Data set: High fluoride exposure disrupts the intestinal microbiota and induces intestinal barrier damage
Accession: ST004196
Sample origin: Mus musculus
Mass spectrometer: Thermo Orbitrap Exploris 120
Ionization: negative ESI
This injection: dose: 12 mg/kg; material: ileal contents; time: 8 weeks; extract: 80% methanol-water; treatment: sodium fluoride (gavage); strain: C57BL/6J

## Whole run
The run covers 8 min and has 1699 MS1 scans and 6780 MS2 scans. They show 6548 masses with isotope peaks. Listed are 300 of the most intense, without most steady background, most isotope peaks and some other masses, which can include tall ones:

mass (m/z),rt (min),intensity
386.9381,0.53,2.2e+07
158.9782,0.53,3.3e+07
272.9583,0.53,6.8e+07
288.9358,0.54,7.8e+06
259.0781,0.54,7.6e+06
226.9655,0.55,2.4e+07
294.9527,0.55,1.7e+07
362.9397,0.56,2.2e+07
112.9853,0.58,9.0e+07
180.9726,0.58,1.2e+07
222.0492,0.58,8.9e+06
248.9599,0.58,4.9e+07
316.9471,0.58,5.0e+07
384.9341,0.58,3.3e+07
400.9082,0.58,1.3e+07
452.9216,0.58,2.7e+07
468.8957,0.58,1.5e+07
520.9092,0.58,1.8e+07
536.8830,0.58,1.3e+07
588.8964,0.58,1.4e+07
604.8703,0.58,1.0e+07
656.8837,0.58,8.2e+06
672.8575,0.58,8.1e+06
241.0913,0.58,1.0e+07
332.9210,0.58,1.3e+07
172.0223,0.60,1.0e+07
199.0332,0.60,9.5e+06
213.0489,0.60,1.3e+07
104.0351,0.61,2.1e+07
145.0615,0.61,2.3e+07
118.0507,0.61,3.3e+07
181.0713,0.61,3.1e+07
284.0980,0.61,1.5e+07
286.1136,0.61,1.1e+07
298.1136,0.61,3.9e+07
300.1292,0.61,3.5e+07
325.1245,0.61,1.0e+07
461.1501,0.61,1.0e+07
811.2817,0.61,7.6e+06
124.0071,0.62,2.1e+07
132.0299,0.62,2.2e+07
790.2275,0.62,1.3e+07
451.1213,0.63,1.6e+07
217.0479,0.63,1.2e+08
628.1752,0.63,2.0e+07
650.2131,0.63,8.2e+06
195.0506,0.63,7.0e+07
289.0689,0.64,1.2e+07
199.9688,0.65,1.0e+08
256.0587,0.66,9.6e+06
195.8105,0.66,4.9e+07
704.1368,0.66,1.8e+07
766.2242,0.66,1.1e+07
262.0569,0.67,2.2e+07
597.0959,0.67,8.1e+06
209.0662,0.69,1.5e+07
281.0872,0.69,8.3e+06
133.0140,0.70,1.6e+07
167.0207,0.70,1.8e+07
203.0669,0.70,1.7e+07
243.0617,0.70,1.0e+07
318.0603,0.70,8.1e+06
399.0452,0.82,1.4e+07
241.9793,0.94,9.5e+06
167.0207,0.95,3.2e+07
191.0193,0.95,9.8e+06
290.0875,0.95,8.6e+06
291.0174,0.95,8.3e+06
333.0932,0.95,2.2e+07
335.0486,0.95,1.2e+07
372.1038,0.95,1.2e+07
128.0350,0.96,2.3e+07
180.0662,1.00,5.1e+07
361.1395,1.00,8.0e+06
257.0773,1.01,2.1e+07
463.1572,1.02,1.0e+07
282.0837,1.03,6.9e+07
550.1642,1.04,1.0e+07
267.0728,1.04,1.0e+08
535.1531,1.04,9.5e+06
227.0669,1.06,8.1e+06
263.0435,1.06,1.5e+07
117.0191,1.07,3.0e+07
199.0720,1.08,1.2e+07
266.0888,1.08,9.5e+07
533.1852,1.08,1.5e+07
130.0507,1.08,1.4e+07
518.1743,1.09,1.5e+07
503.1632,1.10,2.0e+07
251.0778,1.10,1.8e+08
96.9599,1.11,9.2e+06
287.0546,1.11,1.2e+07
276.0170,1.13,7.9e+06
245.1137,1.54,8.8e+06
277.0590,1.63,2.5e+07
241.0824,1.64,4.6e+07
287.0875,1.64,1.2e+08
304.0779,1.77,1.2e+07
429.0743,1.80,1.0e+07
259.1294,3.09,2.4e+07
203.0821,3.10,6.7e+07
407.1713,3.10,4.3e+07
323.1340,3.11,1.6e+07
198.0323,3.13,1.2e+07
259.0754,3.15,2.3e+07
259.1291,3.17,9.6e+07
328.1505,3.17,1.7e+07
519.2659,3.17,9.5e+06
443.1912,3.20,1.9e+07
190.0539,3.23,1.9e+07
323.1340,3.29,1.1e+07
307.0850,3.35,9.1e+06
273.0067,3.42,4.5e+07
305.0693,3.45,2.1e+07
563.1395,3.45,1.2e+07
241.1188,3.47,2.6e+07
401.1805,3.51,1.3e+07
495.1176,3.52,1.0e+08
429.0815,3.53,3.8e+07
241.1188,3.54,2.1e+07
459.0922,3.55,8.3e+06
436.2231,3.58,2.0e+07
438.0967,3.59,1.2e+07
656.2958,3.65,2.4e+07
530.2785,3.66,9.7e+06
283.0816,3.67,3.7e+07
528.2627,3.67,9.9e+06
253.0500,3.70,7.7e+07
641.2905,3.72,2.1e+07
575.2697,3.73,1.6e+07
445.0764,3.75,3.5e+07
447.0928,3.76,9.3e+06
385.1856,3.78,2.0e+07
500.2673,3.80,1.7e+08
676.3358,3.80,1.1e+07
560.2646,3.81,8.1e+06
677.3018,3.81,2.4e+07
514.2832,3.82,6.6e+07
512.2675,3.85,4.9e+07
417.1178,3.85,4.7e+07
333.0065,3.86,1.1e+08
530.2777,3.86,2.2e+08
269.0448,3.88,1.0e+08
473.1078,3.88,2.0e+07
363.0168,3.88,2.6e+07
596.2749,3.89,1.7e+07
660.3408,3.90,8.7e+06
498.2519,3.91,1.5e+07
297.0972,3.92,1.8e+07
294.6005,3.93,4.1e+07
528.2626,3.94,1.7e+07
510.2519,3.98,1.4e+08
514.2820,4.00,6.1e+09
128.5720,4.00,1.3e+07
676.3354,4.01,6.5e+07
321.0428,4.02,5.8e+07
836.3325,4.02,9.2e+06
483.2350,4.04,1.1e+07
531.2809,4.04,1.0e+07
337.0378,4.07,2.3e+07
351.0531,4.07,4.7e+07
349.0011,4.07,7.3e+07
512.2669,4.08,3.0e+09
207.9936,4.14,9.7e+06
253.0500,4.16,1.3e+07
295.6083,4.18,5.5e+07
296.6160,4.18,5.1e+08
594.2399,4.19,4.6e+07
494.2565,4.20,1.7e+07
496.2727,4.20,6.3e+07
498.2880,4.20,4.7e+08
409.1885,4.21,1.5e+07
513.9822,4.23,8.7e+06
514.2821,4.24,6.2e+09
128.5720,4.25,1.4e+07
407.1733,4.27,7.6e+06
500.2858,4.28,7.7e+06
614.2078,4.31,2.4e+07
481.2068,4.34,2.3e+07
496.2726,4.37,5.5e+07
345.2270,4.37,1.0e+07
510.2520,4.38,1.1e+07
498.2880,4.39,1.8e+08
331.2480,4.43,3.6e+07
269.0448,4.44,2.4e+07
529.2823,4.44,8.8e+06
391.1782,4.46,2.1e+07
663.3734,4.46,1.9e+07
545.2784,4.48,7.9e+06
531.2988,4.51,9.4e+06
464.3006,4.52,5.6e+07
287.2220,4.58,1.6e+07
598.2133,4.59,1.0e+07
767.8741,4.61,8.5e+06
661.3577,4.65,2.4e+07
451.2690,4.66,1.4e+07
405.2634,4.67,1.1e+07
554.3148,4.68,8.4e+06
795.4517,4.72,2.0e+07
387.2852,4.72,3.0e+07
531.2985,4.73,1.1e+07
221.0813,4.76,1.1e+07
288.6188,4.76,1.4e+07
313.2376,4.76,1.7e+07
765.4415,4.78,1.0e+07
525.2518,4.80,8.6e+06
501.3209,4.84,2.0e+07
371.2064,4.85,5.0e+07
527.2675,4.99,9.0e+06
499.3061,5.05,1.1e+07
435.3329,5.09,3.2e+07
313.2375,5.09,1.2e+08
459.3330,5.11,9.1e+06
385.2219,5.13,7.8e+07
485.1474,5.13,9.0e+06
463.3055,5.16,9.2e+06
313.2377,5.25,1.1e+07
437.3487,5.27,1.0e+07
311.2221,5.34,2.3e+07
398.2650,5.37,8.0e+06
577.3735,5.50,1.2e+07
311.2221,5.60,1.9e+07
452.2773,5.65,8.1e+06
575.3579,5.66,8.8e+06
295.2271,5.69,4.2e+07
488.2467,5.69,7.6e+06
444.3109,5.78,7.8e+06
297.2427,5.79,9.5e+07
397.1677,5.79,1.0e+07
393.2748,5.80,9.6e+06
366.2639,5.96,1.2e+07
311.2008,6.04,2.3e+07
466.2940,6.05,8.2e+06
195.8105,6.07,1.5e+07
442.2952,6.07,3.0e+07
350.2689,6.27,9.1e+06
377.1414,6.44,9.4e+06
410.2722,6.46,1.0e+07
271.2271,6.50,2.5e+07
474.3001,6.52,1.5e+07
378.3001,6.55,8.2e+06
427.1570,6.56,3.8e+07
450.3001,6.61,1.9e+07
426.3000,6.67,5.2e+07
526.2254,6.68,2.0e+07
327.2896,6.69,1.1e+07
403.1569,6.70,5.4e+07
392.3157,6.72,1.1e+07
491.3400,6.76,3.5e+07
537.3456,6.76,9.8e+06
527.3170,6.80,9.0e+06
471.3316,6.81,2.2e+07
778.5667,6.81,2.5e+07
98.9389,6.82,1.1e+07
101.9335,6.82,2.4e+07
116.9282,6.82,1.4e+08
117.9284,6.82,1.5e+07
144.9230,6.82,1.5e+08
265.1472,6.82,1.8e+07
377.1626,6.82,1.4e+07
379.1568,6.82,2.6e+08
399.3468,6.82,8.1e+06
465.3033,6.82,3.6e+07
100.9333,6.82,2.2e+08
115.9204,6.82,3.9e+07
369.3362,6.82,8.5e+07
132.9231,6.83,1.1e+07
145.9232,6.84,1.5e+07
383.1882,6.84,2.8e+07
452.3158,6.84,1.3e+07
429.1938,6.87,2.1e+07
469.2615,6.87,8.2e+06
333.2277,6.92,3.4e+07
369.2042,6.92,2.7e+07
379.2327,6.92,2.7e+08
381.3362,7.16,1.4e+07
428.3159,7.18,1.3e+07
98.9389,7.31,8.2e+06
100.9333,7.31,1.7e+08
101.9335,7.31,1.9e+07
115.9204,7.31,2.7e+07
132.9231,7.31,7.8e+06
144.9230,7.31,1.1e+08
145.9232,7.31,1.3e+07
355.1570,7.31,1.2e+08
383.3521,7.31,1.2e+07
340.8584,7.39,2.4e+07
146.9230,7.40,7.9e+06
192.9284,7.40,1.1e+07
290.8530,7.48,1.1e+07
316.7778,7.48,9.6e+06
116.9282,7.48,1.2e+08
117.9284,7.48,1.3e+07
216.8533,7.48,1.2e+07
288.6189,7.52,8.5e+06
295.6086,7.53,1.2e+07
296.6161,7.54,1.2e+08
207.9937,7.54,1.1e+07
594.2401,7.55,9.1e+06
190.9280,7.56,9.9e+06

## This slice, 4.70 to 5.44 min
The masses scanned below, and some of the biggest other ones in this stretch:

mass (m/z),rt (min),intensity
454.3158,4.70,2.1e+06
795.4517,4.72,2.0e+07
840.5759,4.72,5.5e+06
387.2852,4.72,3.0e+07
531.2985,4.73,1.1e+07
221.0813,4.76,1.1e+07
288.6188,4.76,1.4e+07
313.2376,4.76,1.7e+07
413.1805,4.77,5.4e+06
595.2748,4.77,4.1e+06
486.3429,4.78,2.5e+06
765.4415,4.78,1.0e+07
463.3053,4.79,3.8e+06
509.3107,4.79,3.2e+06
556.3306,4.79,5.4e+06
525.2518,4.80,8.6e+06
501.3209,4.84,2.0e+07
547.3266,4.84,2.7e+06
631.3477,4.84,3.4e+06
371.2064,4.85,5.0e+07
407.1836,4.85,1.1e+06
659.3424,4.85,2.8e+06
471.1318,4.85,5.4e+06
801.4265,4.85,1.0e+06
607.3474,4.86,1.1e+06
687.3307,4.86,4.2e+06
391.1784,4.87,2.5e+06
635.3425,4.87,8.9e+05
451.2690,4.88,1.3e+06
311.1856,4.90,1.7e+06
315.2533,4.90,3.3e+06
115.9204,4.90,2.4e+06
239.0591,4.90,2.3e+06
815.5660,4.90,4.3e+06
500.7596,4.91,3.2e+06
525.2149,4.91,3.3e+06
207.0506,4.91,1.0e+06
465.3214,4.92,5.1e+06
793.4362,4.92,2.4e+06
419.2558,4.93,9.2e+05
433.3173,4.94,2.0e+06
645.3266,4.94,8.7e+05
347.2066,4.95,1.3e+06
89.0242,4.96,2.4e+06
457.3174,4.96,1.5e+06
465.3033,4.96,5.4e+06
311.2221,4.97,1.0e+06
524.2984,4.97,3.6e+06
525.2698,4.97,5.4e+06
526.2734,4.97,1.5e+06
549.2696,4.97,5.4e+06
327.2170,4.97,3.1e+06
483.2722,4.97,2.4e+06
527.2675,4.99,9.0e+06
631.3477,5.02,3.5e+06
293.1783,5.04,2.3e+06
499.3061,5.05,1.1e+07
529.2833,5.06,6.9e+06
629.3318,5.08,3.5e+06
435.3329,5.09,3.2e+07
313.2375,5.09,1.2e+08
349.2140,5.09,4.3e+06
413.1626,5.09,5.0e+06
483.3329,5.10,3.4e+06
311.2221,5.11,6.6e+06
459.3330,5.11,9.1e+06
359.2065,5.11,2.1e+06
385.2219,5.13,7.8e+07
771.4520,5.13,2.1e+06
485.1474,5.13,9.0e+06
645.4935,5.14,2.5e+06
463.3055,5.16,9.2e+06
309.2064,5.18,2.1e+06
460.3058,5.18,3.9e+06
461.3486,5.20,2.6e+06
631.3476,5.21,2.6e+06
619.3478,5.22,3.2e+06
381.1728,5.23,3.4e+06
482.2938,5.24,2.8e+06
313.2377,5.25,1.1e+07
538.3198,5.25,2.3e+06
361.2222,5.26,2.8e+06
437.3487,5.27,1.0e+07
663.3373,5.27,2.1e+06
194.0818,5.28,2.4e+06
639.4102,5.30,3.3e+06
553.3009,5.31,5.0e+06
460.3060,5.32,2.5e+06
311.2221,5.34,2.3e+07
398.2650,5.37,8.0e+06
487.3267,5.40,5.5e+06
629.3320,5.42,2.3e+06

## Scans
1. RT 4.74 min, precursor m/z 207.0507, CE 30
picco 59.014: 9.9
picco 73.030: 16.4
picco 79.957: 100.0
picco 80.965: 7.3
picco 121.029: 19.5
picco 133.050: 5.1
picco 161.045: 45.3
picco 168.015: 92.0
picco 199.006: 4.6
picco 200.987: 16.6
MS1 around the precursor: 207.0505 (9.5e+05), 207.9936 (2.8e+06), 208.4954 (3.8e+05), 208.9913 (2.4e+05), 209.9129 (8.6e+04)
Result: Ion formula C7H11O7-; adduct and structure open. Some main peaks are unassigned, so the spectrum may be mixed.

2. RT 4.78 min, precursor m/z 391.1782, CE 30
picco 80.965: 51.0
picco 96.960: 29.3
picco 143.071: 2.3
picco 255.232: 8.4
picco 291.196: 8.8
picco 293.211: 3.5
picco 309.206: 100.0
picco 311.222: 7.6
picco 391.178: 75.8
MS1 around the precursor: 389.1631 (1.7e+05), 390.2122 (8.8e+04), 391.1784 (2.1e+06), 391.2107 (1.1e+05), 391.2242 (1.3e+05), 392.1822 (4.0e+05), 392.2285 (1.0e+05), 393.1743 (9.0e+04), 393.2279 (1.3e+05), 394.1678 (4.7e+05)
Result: Ion formula C18H31O7S-; adduct and structure open.
Peak assignments: 80.965 HO3S-; 96.960 HO4S-; 255.232 C16H31O2-; 291.196 C18H27O3-; 309.206 C18H29O4-; 311.222 C18H31O4-; 391.178 precursor

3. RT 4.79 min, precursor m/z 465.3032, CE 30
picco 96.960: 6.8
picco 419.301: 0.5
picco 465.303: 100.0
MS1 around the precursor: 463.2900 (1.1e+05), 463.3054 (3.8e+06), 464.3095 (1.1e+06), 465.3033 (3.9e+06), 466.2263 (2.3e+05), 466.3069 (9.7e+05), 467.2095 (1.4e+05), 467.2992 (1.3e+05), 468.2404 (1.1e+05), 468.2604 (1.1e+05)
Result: Likely cholesterol sulfate, CC(C)CCCC(C)C1CCC2C3CC=C4CC(OS(=O)(=O)O)CCC4(C)C3CCC12C or a close isomer (C27H46O4S, [M-H]-). This scan alone may not settle the call.
Ranked candidates for C27H46O4S [M-H]-: cholesterol sulfate, CC(C)CCCC(C)C1CCC2C3CC=C4CC(OS(=O)(=O)O)CCC4(C)C3CCC12C (38%); CC(CCC(C)(C)C)C1CCC2C3CC=C4CC(OS(=O)(=O)O)CCC4(C)C3CCC12C (4%); CC(C)CCCC(C)C1CC2C3CC=C4CC(OS(=O)(=O)O)CCC4(C)C3CCC2(C)C1 (3%); CC(C)CCCC(C)C1CCC2C3CC=C4CCCC(OS(=O)(=O)O)C4(C)C3CCC12C (3%); none of these (52%)
Peak assignments: 96.960 HO4S-; 465.303 precursor

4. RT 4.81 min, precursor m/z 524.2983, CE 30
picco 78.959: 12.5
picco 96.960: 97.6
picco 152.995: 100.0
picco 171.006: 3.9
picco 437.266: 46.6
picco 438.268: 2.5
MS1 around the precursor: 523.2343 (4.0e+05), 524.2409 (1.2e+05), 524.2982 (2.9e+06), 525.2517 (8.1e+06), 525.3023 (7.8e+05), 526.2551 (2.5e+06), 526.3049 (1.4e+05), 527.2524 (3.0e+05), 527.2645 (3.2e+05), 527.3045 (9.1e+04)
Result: Ion formula C24H47NO9P-; adduct and structure open.
Peak assignments: 78.959 O3P-; 152.995 C3H6O5P-; 437.266 C21H42O7P-

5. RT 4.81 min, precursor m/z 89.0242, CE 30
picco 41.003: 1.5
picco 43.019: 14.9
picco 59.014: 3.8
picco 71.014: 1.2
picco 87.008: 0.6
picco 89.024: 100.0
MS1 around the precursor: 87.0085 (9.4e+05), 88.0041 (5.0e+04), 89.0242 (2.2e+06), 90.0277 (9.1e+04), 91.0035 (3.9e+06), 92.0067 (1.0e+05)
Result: Ion formula C3H5O3-; adduct and structure open.
Peak assignments: 41.003 C2HO-; 43.019 C2H3O-; 59.014 C2H3O2-; 71.014 C3H3O2-; 89.024 precursor

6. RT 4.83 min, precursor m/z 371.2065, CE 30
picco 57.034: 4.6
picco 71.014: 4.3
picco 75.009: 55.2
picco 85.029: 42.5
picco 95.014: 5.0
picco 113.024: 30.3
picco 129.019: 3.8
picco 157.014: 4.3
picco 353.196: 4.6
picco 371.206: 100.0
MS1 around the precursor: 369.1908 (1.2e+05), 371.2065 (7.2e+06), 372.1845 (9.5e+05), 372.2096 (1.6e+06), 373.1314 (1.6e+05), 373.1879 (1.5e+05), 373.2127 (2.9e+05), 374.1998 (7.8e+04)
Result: Ion formula C19H31O7-; adduct and structure open.
Peak assignments: 57.034 C3H5O-; 71.014 C3H3O2-; 75.009 C2H3O3-; 85.029 C4H5O2-; 95.014 C5H3O2-; 113.024 C5H5O3-; 129.019 C5H5O4-; 157.014 C6H5O5-; 353.196 C19H29O6-; 371.206 precursor

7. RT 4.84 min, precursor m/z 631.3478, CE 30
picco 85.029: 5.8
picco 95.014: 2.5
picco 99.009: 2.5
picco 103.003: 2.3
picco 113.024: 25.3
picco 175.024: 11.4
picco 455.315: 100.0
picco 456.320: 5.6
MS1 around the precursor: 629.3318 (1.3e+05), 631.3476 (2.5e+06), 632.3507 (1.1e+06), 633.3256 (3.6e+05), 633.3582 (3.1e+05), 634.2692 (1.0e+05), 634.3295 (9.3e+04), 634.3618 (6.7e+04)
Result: Likely formula C35H52O10 ([M-H]-, ion C35H51O10-).
Peak assignments: 85.029 C4H5O2-; 113.024 C5H5O3-; 175.024 C6H7O6-; 455.315 C29H43O4-

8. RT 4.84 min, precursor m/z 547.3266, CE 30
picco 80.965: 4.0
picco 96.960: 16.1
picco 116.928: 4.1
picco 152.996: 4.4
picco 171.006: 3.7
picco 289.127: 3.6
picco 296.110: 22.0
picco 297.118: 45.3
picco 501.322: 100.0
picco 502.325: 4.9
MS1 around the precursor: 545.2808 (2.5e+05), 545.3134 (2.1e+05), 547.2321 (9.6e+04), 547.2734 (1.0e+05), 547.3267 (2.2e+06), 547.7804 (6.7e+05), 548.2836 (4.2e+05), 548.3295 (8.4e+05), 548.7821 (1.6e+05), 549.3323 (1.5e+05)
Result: Ion formula C31H47O8-; adduct and structure open.
Peak assignments: 501.322 C30H45O6-

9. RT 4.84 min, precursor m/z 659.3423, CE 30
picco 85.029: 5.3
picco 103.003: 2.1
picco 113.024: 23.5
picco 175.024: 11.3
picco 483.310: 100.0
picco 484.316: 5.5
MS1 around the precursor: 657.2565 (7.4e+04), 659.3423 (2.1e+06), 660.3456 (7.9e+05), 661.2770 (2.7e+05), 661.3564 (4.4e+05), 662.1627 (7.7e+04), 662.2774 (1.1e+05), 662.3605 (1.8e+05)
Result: Likely formula C36H52O11 ([M-H]-, ion C36H51O11-).
Peak assignments: 85.029 C4H5O2-; 113.024 C5H5O3-; 175.024 C6H7O6-; 483.310 C30H43O5-

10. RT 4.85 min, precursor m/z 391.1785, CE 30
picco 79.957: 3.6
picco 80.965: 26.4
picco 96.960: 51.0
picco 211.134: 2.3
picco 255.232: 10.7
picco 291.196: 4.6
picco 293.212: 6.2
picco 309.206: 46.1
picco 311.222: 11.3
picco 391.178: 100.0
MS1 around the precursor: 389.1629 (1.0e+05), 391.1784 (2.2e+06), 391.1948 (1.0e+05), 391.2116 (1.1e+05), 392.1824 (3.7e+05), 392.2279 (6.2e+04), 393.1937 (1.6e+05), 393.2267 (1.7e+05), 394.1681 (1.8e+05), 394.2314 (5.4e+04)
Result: Likely formula C18H32O7S ([M-H]-, ion C18H31O7S-).
Peak assignments: 80.965 HO3S-; 96.960 HO4S-; 211.134 C12H19O3-; 255.232 C16H31O2-; 291.196 C18H27O3-; 293.212 C18H29O3-; 309.206 C18H29O4-; 311.222 C18H31O4-; 391.178 precursor

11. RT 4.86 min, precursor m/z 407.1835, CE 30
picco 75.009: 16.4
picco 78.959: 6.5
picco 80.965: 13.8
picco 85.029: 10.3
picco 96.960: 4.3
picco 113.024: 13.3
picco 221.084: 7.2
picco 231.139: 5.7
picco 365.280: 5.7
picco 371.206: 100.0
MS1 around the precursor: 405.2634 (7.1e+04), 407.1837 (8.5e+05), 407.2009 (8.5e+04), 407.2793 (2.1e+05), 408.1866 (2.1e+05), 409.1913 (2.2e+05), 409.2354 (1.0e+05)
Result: Likely formula C19H32O7 ([M+Cl]-, ion C19H32ClO7-). This ion alone may not settle the call.
Peak assignments: 75.009 C2H3O3-; 78.959 CClO2-; 85.029 C4H5O2-; 113.024 C5H5O3-; 371.206 C19H31O7-

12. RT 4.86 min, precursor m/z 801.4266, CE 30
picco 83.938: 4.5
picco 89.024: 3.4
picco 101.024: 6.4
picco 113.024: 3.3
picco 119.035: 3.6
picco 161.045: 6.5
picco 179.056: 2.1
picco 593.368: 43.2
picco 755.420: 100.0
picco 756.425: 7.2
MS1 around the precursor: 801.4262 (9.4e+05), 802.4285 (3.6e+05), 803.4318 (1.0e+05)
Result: Ion formula C40H65O16-; adduct and structure open. Class: Steroids and steroid derivatives.
Peak assignments: 101.024 C4H5O3-; 161.045 C6H9O5-; 593.368 C33H53O9-; 755.420 C39H63O14-

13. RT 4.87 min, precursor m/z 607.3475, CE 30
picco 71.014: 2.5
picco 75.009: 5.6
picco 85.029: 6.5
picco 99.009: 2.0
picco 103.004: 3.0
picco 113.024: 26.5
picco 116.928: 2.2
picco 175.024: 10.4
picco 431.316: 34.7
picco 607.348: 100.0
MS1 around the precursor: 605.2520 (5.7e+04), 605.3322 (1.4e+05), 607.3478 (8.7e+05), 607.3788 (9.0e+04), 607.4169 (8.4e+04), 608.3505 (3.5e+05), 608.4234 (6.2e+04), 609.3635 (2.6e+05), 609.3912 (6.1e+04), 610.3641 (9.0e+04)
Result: Best ion formula, uncertain: C33H51O10-.
Peak assignments: 71.014 C3H3O2-; 75.009 C2H3O3-; 85.029 C4H5O2-; 99.009 C4H3O3-; 103.004 C3H3O4-; 113.024 C5H5O3-; 175.024 C6H7O6-; 431.316 C27H43O4-; 607.348 precursor

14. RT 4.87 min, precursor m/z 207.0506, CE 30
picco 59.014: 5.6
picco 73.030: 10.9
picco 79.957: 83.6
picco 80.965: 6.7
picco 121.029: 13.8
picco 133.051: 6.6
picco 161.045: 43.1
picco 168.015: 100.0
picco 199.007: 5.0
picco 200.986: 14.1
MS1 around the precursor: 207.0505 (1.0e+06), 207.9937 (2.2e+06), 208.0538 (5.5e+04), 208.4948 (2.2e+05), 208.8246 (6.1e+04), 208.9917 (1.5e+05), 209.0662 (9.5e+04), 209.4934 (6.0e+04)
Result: Ion formula C7H11O7-; adduct and structure open. Some main peaks are unassigned, so the spectrum may be mixed.

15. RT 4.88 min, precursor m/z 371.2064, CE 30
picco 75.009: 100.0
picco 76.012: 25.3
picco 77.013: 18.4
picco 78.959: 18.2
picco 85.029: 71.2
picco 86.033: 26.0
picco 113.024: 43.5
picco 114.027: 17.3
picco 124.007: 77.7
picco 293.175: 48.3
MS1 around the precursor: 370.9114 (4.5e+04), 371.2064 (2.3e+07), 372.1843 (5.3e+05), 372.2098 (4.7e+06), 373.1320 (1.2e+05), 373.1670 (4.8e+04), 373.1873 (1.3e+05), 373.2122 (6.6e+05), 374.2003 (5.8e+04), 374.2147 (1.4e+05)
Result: Elutes with scan 11, and the two masses fit one molecule, C19H32O7, as [M+Cl]- there and [M-H]- here. So this ion is probably C19H31O7-.
Peak assignments: 75.009 C2H3O3-; 85.029 C4H5O2-; 113.024 C5H5O3-; 293.175 C17H25O4-

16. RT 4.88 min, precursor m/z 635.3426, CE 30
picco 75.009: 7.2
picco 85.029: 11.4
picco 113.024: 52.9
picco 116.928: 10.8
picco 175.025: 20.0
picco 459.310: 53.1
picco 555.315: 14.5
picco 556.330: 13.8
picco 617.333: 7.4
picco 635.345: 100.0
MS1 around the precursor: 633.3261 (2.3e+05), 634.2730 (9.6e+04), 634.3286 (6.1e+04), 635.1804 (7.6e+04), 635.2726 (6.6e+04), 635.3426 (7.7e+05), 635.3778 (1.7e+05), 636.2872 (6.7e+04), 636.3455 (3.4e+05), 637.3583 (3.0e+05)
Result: Ion formula C34H51O11-; adduct and structure open.
Peak assignments: 75.009 C2H3O3-; 85.029 C4H5O2-; 113.024 C5H5O3-; 175.025 C6H7O6-; 459.310 C28H43O5-; 555.315 C29H47O10-; 617.333 C34H49O10-; 635.345 precursor

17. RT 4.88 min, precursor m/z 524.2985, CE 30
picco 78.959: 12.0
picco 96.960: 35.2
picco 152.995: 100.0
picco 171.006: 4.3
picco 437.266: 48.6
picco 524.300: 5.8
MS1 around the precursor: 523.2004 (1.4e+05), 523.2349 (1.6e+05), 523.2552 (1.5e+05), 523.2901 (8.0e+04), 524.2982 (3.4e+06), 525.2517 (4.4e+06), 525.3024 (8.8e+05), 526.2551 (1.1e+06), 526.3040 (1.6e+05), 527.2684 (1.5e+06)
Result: C24H48NO9P, seen as [M-H]-: LPS 18:0. The spectrum gives chain length, not branching or attachment site.
Peak assignments: 78.959 O3P-; 152.995 C3H6O5P-; 171.006 C3H8O6P-; 437.266 C21H42O7P-; 524.300 precursor

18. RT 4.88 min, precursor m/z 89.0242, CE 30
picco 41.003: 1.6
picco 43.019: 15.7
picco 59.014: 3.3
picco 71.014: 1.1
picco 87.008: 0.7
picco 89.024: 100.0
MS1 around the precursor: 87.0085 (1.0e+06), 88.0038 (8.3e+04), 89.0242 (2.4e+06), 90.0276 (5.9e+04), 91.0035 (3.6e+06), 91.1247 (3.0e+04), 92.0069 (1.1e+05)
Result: Ion formula C3H5O3-; adduct and structure open.
Peak assignments: 41.003 C2HO-; 43.019 C2H3O-; 59.014 C2H3O2-; 71.014 C3H3O2-; 89.024 precursor

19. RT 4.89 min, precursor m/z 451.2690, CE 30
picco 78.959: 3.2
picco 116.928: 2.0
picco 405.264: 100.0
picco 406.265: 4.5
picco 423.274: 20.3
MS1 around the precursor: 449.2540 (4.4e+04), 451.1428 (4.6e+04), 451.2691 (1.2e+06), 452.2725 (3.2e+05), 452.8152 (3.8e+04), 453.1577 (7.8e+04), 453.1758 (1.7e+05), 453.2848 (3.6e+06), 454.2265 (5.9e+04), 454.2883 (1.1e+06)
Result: Ion formula C25H39O7-; adduct and structure open.
Peak assignments: 405.264 C24H37O5-; 423.274 C24H39O6-

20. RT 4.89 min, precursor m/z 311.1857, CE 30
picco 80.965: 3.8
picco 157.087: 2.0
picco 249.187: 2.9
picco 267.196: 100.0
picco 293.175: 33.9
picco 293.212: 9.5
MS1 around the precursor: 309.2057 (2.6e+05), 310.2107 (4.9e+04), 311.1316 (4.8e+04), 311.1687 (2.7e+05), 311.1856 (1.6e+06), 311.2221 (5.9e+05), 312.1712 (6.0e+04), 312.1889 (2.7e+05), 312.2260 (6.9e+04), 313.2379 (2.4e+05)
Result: Likely formula C17H28O5 ([M-H]-, ion C17H27O5-).
Ranked candidates for C17H28O5 [M-H]-: 11-(2-hydroxy-3,4-dimethyl-5-oxofuran-2-yl)undecanoic acid, CC1=C(C)C(O)(CCCCCCCCCCC(=O)O)OC1=O (35%); none of these (65%)
Peak assignments: 267.196 C16H27O3-; 293.175 C17H25O4-

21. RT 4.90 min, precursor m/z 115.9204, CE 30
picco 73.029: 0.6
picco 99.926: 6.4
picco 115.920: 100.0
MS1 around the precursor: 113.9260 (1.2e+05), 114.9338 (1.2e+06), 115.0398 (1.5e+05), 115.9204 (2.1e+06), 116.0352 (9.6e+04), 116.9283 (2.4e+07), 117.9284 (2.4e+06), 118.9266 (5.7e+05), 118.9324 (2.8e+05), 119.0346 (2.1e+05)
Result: Likely inorganic or metal-containing ion. This scan alone may not settle the call.

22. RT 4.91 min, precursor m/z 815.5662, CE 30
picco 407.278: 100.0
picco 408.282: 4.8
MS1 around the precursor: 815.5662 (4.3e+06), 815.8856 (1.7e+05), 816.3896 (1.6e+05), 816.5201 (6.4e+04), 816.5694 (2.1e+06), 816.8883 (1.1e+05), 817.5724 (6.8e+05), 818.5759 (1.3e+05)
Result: Ion formula C48H79O10-; adduct and structure open.
Peak assignments: 407.278 C24H39O5-

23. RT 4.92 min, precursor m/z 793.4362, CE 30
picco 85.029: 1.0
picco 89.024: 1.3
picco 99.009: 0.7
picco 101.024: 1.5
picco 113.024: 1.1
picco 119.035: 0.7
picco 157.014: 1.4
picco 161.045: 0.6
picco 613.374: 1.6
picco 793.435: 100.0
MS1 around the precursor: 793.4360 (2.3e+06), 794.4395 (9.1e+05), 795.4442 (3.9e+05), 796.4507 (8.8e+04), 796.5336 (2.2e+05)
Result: Ion formula C42H65O14-; adduct and structure open.
Peak assignments: 85.029 C4H5O2-; 89.024 C3H5O3-; 99.009 C4H3O3-; 101.024 C4H5O3-; 113.024 C5H5O3-; 119.035 C4H7O4-; 157.014 C6H5O5-; 161.045 C6H9O5-; 613.374 C36H53O8-; 793.435 precursor

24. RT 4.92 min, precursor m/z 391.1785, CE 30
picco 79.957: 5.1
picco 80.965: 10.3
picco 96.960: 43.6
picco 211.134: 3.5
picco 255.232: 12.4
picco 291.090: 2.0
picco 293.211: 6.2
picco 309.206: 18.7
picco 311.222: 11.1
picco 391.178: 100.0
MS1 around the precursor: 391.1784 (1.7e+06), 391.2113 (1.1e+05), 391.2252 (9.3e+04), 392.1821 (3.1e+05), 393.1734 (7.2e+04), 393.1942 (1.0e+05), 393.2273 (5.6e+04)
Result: Likely formula C18H32O7S ([M-H]-, ion C18H31O7S-).
Peak assignments: 80.965 HO3S-; 96.960 HO4S-; 211.134 C12H19O3-; 255.232 C16H31O2-; 291.090 C12H19O6S-; 293.211 C18H29O3-; 309.206 C18H29O4-; 311.222 C18H31O4-; 391.178 precursor

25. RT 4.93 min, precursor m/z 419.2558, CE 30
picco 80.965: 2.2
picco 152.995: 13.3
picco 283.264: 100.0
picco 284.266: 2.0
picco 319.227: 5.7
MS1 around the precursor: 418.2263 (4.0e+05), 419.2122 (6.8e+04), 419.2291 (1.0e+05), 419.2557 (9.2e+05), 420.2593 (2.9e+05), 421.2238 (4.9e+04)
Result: [M-H]- of C21H41O6P; a weak lead is CPA(18:0/0:0), CCCCCCCCCCCCCCCCCC(=O)OCC1COP(=O)(O)O1 or something close to it.
Peak assignments: 152.995 C3H6O5P-; 283.264 C18H35O2-; 319.227 C20H31O3-

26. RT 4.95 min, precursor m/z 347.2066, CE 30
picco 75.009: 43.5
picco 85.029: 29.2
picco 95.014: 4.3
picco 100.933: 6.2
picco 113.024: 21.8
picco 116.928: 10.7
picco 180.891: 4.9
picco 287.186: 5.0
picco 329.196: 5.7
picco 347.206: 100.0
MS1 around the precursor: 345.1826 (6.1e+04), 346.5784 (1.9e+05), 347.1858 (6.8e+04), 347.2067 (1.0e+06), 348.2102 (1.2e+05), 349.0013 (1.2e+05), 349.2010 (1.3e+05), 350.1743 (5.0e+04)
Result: Ion formula C17H31O7-; adduct and structure open.
Peak assignments: 75.009 C2H3O3-; 85.029 C4H5O2-; 95.014 C5H3O2-; 113.024 C5H5O3-; 287.186 C15H27O5-; 329.196 C17H29O6-; 347.206 precursor

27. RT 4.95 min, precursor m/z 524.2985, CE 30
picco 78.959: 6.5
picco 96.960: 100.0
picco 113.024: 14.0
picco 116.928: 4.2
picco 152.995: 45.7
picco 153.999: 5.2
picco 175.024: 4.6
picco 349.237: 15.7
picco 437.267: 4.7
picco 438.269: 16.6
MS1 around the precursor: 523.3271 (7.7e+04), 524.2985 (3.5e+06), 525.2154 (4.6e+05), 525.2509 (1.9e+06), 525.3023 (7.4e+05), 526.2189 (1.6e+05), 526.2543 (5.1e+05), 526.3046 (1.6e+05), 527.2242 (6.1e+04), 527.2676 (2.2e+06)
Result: Ion formula C24H47NO9P-; adduct and structure open. Some main peaks are unassigned, so the spectrum may be mixed.

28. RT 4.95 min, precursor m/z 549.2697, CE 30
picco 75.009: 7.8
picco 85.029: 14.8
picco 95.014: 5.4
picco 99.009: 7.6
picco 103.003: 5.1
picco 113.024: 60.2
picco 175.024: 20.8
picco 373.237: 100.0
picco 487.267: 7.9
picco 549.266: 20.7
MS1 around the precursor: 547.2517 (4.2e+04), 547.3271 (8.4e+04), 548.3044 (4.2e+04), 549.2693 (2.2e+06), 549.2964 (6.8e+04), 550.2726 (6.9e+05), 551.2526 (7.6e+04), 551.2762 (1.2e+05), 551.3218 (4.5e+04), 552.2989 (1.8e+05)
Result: Ion formula C29H41O10-; adduct and structure open.
Peak assignments: 75.009 C2H3O3-; 85.029 C4H5O2-; 95.014 C5H3O2-; 99.009 C4H3O3-; 103.003 C3H3O4-; 113.024 C5H5O3-; 175.024 C6H7O6-; 373.237 C23H33O4-; 549.266 precursor

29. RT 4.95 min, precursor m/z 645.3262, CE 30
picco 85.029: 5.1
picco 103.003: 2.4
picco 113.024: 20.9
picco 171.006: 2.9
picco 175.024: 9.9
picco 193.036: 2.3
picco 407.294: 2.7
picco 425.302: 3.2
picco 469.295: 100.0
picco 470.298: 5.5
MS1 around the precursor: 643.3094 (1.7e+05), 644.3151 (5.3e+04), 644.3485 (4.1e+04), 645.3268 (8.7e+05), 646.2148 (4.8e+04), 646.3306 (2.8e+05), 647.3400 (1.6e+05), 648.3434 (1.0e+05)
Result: Likely formula C35H50O11 ([M-H]-, ion C35H49O11-).
Peak assignments: 85.029 C4H5O2-; 113.024 C5H5O3-; 175.024 C6H7O6-; 469.295 C29H41O5-

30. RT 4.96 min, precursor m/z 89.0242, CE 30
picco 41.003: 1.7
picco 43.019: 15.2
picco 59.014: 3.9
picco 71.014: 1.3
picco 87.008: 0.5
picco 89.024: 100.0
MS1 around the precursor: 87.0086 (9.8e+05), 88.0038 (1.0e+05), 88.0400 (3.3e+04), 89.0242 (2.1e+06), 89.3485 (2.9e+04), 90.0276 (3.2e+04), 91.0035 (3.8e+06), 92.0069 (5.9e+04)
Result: Ion formula C3H5O3-; adduct and structure open.
Peak assignments: 41.003 C2HO-; 43.019 C2H3O-; 59.014 C2H3O2-; 71.014 C3H3O2-; 89.024 precursor

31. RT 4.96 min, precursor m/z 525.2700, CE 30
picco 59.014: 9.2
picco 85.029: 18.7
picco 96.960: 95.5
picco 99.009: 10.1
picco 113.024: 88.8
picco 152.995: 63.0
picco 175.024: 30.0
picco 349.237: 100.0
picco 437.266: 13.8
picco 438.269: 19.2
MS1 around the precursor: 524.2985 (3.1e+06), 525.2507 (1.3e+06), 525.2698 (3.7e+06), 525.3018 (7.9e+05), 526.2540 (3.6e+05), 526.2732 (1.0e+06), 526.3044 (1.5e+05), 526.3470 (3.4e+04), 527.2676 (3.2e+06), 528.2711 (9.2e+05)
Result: Precursor loses C6H8O6 to 349.237. By mass alone: 113.024 C5H5O3-, 99.009 C4H3O3-, 85.029 C4H5O2-, 59.014 C2H3O2-. Often a marker: 113.024 (hexuronic acid or hexose fragment); isomers are possible.

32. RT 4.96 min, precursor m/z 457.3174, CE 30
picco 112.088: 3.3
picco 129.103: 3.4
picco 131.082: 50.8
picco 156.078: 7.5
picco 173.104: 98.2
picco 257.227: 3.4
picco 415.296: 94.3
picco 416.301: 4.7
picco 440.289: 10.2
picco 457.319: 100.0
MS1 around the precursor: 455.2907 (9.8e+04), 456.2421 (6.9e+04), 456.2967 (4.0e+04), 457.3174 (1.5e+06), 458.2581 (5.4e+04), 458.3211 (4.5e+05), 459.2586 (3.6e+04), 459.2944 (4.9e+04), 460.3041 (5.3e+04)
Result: Likely formula C26H42N4O3 ([M-H]-, ion C26H41N4O3-).
Peak assignments: 131.082 C5H11N2O2-; 156.078 C6H10N3O2-; 173.104 C6H13N4O2-; 415.296 C25H39N2O3-; 457.319 precursor

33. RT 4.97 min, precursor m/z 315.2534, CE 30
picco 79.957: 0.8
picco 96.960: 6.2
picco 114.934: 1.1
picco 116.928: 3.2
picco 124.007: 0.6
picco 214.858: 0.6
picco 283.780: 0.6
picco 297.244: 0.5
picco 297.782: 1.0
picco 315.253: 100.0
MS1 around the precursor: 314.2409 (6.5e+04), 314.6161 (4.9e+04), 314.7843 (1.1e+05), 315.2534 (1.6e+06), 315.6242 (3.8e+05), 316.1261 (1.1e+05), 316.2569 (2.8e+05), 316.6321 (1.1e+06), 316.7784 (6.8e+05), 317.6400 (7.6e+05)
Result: Likely formula C18H36O4 ([M-H]-, ion C18H35O4-).

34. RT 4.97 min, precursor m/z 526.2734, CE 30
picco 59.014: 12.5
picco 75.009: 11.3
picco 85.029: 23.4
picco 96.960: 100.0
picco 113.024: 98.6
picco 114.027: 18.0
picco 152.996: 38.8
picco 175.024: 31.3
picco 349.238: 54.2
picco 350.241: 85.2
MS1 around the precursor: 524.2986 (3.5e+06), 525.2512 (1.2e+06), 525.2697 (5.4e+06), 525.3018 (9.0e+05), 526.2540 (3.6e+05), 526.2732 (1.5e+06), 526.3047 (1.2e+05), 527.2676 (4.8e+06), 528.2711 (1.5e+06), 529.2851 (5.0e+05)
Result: Precursor loses C6H8O6 to 350.241. By mass alone: 113.024 C5H5O3-, 85.029 C4H5O2-, 75.009 C2H3O3-, 59.014 C2H3O2-. Often a marker: 113.024 (hexuronic acid or hexose fragment); isomers are possible.

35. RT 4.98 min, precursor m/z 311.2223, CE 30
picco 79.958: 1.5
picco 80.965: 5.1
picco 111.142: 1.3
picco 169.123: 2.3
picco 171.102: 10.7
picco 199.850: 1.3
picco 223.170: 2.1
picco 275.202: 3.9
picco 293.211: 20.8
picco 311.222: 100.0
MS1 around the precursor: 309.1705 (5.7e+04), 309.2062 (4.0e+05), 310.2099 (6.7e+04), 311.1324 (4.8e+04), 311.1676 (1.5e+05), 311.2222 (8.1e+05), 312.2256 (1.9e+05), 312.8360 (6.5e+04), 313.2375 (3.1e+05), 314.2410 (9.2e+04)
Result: Ion formula C18H31O4-; adduct and structure open. Class: Fatty Acyls.
Peak assignments: 169.123 C10H17O2-; 171.102 C9H15O3-; 223.170 C14H23O2-; 275.202 C18H27O2-; 293.211 C18H29O3-; 311.222 precursor

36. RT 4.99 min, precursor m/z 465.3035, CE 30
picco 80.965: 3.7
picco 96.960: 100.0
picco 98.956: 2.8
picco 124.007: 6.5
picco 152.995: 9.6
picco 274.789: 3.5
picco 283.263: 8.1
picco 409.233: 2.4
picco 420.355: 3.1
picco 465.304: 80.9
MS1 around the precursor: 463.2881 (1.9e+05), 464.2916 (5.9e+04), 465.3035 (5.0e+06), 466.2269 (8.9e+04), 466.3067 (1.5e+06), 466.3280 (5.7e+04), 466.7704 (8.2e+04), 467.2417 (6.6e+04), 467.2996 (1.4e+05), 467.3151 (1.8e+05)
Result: Likely cholesterol sulfate, CC(C)CCCC(C)C1CCC2C3CC=C4CC(OS(=O)(=O)O)CCC4(C)C3CCC12C or a close isomer (C27H46O4S, [M-H]-). This scan alone may not settle the call.
Ranked candidates for C27H46O4S [M-H]-: cholesterol sulfate, CC(C)CCCC(C)C1CCC2C3CC=C4CC(OS(=O)(=O)O)CCC4(C)C3CCC12C (38%); CC(CCC(C)(C)C)C1CCC2C3CC=C4CC(OS(=O)(=O)O)CCC4(C)C3CCC12C (4%); CC(C)CCCC(C)C1CC2C3CC=C4CC(OS(=O)(=O)O)CCC4(C)C3CCC2(C)C1 (3%); CC(C)CCCC(C)C1CCC2C3CC=C4CCCC(OS(=O)(=O)O)C4(C)C3CCC12C (3%); none of these (52%)
Peak assignments: 96.960 HO4S-; 283.263 C18H35O2-; 465.304 precursor

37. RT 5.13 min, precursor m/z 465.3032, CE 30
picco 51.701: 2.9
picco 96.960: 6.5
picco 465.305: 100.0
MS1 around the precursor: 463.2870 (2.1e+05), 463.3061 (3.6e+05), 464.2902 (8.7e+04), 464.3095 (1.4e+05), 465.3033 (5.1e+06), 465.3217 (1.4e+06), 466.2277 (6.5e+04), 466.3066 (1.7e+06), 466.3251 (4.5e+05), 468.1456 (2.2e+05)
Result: Likely formula C27H46O4S ([M-H]-, ion C27H45O4S-). This scan alone may not settle the call.
Ranked candidates for C27H46O4S [M-H]-: cholesterol sulfate, CC(C)CCCC(C)C1CCC2C3CC=C4CC(OS(=O)(=O)O)CCC4(C)C3CCC12C (32%); CC(C)CCCC(C)C1CCC2C3CC=C4C(OS(=O)(=O)O)CCCC4(C)C3CCC12C (12%); CC(CCC(C)(C)C)C1CCC2C3CC=C4CC(OS(=O)(=O)O)CCC4(C)C3CCC12C (8%); CC(C)CCCC(C)C1CC2C3CC=C4CC(OS(=O)(=O)O)CCC4(C)C3CCC2(C)C1 (6%); CC(C)CCCC(C)C1CCC2C3CC=C4CCCC(OS(=O)(=O)O)C4(C)C3CCC12C (4%); none of these (38%)
Peak assignments: 96.960 HO4S-; 465.305 precursor

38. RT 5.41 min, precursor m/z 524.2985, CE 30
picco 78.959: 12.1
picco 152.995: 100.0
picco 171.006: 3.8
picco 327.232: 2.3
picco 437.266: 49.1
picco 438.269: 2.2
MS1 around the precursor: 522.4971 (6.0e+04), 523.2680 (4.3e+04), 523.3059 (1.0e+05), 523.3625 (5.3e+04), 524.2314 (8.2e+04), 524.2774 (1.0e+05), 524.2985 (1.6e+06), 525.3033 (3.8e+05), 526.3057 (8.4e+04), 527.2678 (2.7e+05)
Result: A weak lead: LPS 18:0, C24H48NO9P, [M-H]-.
Peak assignments: 78.959 O3P-; 152.995 C3H6O5P-; 437.266 C21H42O7P-

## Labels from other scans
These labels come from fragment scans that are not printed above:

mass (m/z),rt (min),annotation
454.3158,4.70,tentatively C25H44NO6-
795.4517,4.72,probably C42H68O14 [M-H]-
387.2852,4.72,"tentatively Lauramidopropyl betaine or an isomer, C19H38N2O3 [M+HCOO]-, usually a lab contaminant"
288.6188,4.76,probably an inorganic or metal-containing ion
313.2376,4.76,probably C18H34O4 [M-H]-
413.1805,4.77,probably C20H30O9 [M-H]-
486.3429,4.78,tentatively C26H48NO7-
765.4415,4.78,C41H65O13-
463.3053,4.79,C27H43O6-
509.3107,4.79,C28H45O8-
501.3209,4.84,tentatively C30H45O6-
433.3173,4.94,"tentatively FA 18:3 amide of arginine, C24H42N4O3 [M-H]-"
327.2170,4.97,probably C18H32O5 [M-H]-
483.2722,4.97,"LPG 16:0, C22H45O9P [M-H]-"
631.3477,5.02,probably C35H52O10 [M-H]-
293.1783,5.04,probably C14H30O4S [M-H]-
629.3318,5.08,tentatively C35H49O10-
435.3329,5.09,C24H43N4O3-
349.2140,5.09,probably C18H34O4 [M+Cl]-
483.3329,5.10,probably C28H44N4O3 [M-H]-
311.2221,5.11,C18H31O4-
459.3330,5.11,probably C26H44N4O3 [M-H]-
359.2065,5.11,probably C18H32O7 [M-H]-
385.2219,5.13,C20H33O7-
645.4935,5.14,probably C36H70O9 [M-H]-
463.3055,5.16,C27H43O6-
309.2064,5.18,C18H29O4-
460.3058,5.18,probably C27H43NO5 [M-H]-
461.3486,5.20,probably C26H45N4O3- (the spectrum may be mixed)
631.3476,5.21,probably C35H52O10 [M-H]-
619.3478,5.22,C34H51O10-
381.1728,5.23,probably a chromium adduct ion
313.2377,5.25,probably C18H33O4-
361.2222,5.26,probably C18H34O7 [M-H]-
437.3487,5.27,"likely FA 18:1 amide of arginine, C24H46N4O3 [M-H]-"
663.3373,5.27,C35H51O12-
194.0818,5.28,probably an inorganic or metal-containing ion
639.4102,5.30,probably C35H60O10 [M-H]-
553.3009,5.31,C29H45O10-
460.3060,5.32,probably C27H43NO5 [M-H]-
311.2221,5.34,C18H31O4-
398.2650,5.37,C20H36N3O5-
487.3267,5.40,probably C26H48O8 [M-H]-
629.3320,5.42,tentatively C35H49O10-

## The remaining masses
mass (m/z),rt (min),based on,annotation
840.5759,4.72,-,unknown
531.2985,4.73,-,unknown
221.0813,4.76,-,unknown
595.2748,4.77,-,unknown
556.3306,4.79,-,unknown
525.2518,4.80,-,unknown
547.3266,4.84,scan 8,C31H47O8-
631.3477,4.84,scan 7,probably C35H52O10 [M-H]-
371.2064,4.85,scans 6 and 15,probably C19H32O7 [M-H]-
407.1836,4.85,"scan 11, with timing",probably [M+Cl]- of the molecule that gives 371.2064 (C19H32O7)
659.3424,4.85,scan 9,probably C36H52O11 [M-H]-
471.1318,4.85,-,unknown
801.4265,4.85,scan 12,C40H65O16-
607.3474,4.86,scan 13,tentatively C33H51O10-
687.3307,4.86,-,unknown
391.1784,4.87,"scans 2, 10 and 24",probably C18H32O7S [M-H]-
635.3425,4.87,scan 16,C34H51O11-
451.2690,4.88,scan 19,C25H39O7-
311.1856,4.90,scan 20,probably C17H28O5 [M-H]-
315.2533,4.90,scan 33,probably C18H36O4 [M-H]-
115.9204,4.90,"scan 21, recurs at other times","probably an inorganic or metal-containing ion (perhaps background, or a peak's tail)"
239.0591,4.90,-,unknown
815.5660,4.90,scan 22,C48H79O10-
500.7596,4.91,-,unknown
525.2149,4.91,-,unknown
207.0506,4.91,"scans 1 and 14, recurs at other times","probably C7H11O7- (the spectrum may be mixed) (perhaps background, or a peak's tail)"
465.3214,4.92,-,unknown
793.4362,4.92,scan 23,C42H65O14-
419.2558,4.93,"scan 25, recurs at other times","tentatively CPA(18:0/0:0) or an isomer, C21H41O6P [M-H]- (perhaps background, or a peak's tail)"
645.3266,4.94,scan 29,probably C35H50O11 [M-H]-
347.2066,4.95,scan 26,C17H31O7-
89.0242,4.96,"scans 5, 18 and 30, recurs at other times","C3H5O3- (perhaps background, or a peak's tail)"
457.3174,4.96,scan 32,probably C26H42N4O3 [M-H]-
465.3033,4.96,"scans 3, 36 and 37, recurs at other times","likely cholesterol sulfate or an isomer, C27H46O4S [M-H]- (perhaps background, or a peak's tail)"
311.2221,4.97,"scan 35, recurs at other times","C18H31O4- (perhaps background, or a peak's tail)"
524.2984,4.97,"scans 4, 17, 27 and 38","putatively LPS 18:0, C24H48NO9P [M-H]-"
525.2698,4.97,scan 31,unknown
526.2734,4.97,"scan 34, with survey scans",probably an isotope peak of 525.2698
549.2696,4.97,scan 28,C29H41O10-
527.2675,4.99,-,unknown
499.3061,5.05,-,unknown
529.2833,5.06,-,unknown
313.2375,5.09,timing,probably [M-H]- of the molecule that gives 349.2140 (C18H34O4)
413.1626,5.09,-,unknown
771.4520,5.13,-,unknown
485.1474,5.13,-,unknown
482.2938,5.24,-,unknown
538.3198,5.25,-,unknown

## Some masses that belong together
- At 4.85 min, 2 masses probably come from one molecule, C19H32O7: 371.2064 [M-H]- and 407.1836 [M+Cl]-.
- At 5.09 min, 2 masses probably come from one molecule, C18H34O4: 349.2140 [M+Cl]- and 313.2375 [M-H]-.